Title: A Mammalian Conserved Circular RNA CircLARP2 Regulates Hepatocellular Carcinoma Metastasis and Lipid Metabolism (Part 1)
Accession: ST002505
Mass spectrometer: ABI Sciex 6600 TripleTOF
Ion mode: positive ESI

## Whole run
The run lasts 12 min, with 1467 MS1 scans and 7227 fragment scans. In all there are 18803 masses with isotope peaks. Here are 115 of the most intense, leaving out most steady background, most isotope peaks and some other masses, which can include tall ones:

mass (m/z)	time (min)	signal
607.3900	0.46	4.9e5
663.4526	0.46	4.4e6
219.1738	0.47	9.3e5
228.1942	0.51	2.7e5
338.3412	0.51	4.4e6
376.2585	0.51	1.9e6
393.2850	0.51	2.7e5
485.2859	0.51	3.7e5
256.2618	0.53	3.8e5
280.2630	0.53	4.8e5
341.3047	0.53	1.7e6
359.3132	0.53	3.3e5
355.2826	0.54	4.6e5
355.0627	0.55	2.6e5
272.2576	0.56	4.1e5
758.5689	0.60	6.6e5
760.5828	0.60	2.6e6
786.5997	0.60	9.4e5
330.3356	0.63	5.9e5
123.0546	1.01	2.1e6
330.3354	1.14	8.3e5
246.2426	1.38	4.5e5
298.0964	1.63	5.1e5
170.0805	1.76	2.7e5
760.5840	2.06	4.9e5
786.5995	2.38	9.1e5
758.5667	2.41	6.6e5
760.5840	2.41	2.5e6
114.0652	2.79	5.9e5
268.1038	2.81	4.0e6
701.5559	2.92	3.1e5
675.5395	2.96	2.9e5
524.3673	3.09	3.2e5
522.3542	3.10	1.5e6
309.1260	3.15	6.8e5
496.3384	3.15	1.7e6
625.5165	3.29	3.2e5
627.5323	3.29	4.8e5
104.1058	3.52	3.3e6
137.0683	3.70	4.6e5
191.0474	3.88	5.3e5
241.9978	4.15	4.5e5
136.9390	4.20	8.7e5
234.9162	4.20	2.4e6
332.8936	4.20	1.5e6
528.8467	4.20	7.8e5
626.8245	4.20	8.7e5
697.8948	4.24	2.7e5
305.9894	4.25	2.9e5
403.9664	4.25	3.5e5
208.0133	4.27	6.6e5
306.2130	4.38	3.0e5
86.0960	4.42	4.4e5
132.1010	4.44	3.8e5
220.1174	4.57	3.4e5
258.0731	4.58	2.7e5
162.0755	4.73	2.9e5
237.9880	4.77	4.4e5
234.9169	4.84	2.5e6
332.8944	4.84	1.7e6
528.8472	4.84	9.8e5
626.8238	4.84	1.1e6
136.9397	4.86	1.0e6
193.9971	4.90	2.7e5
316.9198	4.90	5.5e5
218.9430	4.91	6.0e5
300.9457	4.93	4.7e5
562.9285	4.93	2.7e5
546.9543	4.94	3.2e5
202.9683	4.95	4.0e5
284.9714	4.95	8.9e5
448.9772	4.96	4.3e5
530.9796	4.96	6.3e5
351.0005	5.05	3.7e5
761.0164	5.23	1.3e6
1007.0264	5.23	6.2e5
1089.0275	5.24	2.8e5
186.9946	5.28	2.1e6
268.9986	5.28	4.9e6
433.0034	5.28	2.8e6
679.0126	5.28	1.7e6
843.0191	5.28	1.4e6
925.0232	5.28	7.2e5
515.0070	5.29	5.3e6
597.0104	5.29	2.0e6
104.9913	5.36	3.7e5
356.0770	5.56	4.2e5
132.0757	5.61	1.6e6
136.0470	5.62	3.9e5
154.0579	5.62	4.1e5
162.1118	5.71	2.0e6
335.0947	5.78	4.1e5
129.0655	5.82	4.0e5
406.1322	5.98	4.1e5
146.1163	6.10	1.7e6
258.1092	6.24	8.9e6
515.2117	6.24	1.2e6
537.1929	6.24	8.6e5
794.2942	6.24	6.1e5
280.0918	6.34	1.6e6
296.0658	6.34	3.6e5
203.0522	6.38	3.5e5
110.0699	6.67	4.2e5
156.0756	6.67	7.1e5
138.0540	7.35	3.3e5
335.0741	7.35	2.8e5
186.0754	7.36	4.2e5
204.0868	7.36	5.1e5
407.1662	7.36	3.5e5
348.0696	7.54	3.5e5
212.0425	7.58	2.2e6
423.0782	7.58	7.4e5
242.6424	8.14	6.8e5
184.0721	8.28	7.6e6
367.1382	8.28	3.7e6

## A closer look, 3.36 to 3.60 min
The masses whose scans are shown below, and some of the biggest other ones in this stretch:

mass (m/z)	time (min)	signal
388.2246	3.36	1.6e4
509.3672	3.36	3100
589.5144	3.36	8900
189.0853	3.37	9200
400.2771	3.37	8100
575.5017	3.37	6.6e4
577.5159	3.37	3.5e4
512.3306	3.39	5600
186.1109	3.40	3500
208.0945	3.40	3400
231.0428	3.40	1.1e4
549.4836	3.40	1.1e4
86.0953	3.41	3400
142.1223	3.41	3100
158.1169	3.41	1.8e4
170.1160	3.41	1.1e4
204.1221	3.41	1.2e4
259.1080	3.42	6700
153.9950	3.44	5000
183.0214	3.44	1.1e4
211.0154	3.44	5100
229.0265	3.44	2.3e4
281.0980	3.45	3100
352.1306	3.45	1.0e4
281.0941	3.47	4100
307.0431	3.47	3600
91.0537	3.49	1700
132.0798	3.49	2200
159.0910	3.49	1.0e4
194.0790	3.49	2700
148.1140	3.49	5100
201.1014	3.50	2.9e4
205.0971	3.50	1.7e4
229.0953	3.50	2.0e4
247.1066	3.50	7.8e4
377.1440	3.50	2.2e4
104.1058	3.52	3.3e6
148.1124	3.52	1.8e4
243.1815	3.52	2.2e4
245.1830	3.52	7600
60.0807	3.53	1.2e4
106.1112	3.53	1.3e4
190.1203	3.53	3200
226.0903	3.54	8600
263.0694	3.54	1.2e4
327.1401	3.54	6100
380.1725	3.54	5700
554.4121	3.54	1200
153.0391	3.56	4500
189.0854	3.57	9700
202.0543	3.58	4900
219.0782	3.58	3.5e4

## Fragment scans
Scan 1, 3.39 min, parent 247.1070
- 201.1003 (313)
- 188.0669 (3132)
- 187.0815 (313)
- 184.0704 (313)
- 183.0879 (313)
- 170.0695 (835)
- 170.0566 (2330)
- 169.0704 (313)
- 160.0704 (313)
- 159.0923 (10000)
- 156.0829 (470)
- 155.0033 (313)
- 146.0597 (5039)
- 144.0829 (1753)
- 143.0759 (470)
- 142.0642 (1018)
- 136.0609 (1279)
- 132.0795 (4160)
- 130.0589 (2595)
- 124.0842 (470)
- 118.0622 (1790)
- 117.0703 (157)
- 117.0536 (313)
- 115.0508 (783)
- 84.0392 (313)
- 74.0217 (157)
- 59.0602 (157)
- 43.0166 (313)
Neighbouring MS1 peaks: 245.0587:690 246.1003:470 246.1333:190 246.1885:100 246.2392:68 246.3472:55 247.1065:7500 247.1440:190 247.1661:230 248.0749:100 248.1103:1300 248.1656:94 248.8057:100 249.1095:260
[M+H]+ of N-Acetyltryptophan (C13H14N2O3); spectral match. CC(O)=NC(Cc1c[nH]c2ccccc12)C(=O)O.
Annotated peaks:
  m/z 201.1003 C12H13N2O+ (loss of CH2O2)
  m/z 159.0923 C10H11N2+ tryptophan immonium
  m/z 146.0597 C9H8NO+
  m/z 142.0642 C10H8N+
  m/z 132.0795 C9H10N+ (*Cc1c[nH]c2ccccc12)
  m/z 117.0703 C9H9+
  m/z 117.0536 C5H9O3+
  m/z 115.0508 C4H7N2O2+
  m/z 43.0166 C2H3O+

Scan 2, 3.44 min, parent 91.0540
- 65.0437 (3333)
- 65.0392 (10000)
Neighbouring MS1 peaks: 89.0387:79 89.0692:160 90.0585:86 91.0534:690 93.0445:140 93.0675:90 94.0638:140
Ion formula probably C7H7+. Possibly formed in the source. Confidence 0.86.
Annotated peaks:
  m/z 65.0392 C5H5+ (loss of C2H2)

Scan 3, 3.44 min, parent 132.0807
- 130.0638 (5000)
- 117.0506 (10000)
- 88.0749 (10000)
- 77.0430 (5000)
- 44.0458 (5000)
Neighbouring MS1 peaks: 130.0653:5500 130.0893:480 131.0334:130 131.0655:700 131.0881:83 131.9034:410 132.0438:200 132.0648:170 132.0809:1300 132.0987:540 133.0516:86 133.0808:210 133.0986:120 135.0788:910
Elutes with scan 1, which has this ion among its fragments, so it may be a piece broken off in the ion source. Going by this scan only: Ion formula probably C9H10N+. Possibly formed in the source. Some main peaks are unassigned, so the spectrum may be mixed. The spectrum may be mixed.

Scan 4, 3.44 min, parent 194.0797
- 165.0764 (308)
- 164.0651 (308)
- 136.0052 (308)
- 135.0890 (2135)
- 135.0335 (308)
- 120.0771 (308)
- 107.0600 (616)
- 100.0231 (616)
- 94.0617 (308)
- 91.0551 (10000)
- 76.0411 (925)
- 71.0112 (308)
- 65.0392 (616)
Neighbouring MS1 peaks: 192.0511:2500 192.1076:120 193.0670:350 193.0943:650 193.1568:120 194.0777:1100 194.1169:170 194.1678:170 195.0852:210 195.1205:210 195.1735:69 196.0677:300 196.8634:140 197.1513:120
Formula candidates: C10H12NO3+, score 0.63. If right, neutral C10H11NO3, [M+H]+. Assuming C10H12NO3+: fragments: 91.0551 C7H7+, 65.0392 C5H5+.

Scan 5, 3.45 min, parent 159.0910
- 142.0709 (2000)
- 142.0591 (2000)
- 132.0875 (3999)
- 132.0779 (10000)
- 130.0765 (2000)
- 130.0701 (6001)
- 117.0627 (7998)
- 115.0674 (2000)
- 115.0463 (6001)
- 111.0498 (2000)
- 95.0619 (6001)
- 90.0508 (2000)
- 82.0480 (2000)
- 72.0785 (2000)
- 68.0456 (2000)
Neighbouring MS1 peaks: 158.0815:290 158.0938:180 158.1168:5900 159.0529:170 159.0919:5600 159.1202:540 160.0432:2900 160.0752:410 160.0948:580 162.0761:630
Appears at about the same time as scan 1, whose fragments include this mass, so it may be a piece formed before the scan. Without that clue: Ion formula probably C10H11N2+. Possibly formed in the source. Some main peaks are unassigned, so the spectrum may be mixed.

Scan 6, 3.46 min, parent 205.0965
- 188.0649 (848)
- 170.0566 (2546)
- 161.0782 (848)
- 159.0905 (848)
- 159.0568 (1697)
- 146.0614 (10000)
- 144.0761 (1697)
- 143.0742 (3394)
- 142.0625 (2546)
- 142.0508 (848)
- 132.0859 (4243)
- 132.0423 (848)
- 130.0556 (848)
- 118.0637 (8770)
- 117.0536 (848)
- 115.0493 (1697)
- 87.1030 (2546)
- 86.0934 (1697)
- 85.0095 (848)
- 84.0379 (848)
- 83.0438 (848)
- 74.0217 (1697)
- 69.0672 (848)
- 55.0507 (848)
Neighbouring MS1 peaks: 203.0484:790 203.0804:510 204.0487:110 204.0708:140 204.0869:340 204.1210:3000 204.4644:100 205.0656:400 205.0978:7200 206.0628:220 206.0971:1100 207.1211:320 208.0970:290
Ion formula C11H13N2O2+; adduct and structure open. This scan alone may not settle the call.

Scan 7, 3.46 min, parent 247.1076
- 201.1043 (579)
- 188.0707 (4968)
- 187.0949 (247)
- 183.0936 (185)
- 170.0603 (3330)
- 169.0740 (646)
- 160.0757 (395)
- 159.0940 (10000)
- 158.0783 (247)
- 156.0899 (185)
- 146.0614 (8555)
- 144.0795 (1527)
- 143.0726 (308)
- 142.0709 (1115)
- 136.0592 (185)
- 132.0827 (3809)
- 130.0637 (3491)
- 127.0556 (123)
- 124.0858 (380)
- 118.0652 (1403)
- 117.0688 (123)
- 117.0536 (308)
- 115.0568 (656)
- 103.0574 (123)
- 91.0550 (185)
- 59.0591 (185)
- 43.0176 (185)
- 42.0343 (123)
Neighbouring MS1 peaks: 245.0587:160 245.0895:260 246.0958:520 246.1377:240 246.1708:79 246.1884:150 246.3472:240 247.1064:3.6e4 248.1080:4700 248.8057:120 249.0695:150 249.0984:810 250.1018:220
Ion formula C13H15N2O3+; adduct and structure open. This scan alone may not settle the call.

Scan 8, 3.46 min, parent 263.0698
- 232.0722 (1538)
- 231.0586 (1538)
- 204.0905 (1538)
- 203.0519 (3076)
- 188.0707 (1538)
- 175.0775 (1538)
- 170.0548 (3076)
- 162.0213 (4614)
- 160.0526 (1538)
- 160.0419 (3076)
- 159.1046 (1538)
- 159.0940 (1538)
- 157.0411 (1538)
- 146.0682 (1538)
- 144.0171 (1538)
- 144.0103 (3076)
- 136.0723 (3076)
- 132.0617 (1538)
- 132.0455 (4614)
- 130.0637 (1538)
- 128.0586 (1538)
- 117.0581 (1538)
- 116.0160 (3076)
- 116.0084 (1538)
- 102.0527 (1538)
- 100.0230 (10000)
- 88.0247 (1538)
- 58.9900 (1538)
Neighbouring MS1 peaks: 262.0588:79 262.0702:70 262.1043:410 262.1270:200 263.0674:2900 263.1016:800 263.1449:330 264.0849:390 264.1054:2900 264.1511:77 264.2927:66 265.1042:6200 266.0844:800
Ion formula C9H15N2O5S+; adduct and structure open. This scan alone may not settle the call.

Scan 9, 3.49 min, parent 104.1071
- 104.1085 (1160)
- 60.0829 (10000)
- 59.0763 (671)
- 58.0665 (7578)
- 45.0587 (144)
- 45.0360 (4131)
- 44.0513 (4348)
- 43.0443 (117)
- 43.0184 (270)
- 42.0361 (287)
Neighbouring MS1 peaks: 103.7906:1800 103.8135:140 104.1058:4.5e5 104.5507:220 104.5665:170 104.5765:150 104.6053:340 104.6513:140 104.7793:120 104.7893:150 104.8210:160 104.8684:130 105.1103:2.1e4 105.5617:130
Ion formula C5H14NO+; adduct and structure open. This scan alone may not settle the call. Some main peaks are unassigned, so the spectrum may be mixed.

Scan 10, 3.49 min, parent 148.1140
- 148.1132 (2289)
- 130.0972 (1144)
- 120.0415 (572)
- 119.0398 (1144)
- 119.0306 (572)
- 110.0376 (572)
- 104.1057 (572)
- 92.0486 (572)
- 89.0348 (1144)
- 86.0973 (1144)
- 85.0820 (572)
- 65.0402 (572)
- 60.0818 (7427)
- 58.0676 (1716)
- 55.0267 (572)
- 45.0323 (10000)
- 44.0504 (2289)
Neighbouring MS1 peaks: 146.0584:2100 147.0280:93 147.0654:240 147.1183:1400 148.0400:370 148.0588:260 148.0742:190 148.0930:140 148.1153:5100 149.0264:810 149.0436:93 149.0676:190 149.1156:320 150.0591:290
Low-mass fragments fit 44.0504 C2H6N+.

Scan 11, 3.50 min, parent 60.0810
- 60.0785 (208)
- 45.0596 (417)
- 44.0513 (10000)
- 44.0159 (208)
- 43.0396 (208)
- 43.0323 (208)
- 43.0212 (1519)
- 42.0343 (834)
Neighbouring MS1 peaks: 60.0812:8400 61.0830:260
Ion formula C3H10N+; adduct and structure open. Possibly formed in the source. Some main peaks are unassigned, so the spectrum may be mixed.

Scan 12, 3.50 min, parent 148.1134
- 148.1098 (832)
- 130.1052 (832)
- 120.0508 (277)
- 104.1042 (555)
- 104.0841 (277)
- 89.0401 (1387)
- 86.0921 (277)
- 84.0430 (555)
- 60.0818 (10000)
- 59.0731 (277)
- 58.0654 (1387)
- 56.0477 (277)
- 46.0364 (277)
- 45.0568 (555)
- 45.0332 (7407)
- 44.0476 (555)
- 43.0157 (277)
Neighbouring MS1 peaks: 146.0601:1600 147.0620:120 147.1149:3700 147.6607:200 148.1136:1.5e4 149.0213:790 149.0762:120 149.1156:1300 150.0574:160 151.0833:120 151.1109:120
Mass differences fit C3H9N to 89.0401.

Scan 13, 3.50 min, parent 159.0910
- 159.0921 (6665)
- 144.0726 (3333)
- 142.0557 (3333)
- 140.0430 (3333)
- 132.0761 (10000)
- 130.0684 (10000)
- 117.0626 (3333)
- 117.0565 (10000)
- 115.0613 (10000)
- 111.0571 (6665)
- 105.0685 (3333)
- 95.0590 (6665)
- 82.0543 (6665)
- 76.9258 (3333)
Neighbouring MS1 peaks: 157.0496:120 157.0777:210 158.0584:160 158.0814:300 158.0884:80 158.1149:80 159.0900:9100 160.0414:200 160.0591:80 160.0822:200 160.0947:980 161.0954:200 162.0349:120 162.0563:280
Appears at about the same time as scan 1, whose fragments include this mass, so it may be a piece broken off in the ion source. Going by this scan only: Ion formula C10H11N2+; adduct and structure open. This scan alone may not settle the call. Some main peaks are unassigned, so the spectrum may be mixed.

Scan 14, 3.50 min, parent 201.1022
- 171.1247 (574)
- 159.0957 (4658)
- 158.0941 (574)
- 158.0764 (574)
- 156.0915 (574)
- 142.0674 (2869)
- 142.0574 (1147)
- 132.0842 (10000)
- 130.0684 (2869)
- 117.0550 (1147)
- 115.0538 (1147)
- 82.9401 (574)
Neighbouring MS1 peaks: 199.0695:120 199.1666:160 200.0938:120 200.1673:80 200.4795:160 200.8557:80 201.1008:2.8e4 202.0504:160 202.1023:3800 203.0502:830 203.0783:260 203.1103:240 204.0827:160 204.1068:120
Ion formula C12H13N2O+; adduct and structure open. This scan alone may not settle the call. Some main peaks are unassigned, so the spectrum may be mixed.

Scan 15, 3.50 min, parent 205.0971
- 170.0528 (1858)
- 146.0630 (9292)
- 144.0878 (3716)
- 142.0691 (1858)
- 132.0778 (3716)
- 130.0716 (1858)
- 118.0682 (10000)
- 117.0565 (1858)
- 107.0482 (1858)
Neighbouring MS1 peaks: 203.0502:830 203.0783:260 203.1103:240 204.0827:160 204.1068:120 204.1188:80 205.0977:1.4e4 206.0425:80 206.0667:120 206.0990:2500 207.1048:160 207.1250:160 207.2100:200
Ion C11H13N2O2+, likely [M+H]+ of C11H12N2O2; structure open. Some main peaks are unassigned, so the spectrum may be mixed.

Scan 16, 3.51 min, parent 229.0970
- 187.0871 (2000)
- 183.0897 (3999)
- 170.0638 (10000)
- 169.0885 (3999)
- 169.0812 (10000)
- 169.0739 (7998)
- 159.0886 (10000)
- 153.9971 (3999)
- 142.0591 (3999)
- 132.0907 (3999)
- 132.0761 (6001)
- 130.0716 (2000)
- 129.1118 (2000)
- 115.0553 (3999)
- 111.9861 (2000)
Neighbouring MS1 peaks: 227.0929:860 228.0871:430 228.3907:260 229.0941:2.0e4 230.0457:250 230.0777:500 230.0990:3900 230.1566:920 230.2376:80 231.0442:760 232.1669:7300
Ion formula C13H13N2O2+; adduct and structure open. Some main peaks are unassigned, so the spectrum may be mixed.

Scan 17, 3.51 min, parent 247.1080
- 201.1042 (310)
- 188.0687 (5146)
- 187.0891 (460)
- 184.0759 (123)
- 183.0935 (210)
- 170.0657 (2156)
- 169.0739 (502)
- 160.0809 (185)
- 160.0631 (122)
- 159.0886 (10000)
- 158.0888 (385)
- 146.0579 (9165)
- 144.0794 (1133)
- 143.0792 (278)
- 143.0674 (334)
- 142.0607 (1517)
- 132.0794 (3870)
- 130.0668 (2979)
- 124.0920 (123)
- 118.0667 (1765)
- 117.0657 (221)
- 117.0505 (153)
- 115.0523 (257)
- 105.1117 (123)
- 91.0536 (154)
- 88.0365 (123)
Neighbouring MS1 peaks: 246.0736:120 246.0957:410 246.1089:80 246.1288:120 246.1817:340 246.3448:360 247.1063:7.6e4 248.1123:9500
Ion formula C13H15N2O3+; adduct and structure open. Another ion of the same compound would help confirm this.

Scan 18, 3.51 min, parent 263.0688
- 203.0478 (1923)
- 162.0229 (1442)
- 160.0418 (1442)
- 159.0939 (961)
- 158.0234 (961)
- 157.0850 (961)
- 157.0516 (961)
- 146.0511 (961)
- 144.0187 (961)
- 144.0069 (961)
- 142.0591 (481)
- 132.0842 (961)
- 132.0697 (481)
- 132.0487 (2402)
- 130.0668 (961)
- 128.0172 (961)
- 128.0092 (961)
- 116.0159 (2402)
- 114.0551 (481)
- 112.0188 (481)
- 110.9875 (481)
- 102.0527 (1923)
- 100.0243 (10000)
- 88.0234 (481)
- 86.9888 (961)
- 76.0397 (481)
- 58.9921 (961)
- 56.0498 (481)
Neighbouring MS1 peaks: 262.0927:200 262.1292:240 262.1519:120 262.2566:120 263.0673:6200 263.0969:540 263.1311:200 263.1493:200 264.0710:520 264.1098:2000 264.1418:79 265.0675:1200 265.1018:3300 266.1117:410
Ion formula C9H15N2O5S+; adduct and structure open. This scan alone may not settle the call.

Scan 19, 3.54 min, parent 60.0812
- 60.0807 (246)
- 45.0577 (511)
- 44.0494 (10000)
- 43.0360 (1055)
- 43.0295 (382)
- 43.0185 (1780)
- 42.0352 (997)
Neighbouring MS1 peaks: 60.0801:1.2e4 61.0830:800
Ion formula C3H10N+; adduct and structure open. Possibly formed in the source. Confidence 0.96.
Annotated peaks:
  m/z 60.0807 C3H10N+ precursor
  m/z 44.0494 C2H6N+ (loss of CH4)

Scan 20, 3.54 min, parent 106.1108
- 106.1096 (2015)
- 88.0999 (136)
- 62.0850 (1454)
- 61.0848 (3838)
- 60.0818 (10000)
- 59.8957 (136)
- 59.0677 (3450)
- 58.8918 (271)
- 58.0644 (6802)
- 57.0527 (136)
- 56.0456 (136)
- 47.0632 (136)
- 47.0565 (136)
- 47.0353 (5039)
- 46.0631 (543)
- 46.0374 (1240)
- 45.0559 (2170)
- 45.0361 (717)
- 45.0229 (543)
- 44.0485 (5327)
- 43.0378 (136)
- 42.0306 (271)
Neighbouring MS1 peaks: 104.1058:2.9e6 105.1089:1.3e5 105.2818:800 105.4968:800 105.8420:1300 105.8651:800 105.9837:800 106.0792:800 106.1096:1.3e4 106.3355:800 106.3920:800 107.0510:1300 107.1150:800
Low-mass fragments fit 60.0818 C3H10N+. The spectrum may be mixed.

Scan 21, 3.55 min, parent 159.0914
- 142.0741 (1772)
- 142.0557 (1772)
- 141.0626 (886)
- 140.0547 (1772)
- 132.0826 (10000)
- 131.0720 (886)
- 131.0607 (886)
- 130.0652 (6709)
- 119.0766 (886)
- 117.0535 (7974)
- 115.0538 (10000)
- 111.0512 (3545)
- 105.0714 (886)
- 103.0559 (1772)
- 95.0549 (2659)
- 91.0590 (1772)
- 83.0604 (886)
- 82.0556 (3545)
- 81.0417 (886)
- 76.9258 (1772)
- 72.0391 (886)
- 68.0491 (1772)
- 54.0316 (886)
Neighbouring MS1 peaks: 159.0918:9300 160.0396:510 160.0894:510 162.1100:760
Elutes with scan 1, whose fragments include this mass, so it may be a piece formed before the scan. From this scan alone: Ion C10H11N2+, likely [M+H]+ of C10H10N2; structure open. Some main peaks are unassigned, so the spectrum may be mixed.

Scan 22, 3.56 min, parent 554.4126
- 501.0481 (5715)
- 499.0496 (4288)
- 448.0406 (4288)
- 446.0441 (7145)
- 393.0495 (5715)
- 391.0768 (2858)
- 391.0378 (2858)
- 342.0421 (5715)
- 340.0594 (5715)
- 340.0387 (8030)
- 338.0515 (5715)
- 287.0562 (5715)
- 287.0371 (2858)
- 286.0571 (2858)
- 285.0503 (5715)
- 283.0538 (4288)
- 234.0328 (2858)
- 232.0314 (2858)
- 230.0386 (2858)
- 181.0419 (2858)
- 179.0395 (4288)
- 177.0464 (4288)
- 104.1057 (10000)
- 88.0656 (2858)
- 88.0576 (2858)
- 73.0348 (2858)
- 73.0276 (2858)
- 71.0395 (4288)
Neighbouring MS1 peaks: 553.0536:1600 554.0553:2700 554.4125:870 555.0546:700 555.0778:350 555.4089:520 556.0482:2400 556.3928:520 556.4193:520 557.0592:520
Low-mass fragments fit 104.1057 C5H14NO+, 73.0276 C3H5O2+. The spectrum may be mixed.

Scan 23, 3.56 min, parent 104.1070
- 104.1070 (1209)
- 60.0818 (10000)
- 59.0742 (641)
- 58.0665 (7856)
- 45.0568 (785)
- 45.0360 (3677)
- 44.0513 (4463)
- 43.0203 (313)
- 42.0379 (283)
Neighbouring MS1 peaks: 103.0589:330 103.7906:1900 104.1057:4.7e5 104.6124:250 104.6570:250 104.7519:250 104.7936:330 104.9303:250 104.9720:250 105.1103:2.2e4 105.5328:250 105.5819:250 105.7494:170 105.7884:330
Ion formula C5H14NO+; adduct and structure open. This scan alone may not settle the call.

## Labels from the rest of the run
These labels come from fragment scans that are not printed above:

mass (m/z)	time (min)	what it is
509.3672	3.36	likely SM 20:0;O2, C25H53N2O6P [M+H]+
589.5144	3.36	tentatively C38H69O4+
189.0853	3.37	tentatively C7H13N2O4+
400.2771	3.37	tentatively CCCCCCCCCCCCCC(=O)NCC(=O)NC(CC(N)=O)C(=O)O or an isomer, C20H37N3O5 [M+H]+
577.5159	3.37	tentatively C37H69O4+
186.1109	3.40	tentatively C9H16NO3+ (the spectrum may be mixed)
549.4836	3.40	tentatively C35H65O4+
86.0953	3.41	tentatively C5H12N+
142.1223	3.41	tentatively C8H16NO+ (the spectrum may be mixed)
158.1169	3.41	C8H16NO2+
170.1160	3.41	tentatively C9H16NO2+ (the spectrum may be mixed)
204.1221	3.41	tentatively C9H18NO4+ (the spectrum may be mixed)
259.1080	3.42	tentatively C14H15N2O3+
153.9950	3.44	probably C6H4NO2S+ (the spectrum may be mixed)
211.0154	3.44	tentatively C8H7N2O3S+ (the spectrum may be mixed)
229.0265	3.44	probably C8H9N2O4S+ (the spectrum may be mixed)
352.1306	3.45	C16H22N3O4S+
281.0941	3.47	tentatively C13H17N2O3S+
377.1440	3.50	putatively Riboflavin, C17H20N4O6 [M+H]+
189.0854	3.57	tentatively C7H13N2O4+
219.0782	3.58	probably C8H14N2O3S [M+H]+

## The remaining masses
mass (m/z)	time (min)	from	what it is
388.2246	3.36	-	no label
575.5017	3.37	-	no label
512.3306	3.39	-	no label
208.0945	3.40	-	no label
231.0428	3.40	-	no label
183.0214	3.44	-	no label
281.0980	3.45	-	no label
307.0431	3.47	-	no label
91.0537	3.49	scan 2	tentatively C7H7+
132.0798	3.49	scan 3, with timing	C9H10N+, probably an in-source fragment of the molecule that gives 247.1066 (putatively N-Acetyltryptophan)
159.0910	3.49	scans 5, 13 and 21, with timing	C10H11N2+, probably an in-source fragment of the molecule that gives 247.1066 (putatively N-Acetyltryptophan)
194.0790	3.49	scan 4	no label
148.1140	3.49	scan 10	no label
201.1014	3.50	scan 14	probably C12H13N2O+ (the spectrum may be mixed)
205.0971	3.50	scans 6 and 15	probably C11H12N2O2 [M+H]+ (the spectrum may be mixed)
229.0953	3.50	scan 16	probably C13H13N2O2+ (the spectrum may be mixed)
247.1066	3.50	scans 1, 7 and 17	putatively N-Acetyltryptophan, C13H14N2O3 [M+H]+
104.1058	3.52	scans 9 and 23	probably C5H14NO+ (the spectrum may be mixed)
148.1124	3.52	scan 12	no label
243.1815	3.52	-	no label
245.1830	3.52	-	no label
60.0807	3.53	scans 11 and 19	probably C3H10N+ (the spectrum may be mixed)
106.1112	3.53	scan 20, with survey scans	probably an isotope peak of 104.1058
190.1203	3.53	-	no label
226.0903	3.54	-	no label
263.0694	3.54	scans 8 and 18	probably C9H15N2O5S+
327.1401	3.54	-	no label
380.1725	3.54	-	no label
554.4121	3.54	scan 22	no label
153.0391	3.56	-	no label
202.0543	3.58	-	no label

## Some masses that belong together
- At 3.50 min, 3 masses probably come from one molecule, putatively N-Acetyltryptophan (C13H14N2O3): 247.1066 [M+H]+, 132.0798 fragment and 159.0910 fragment.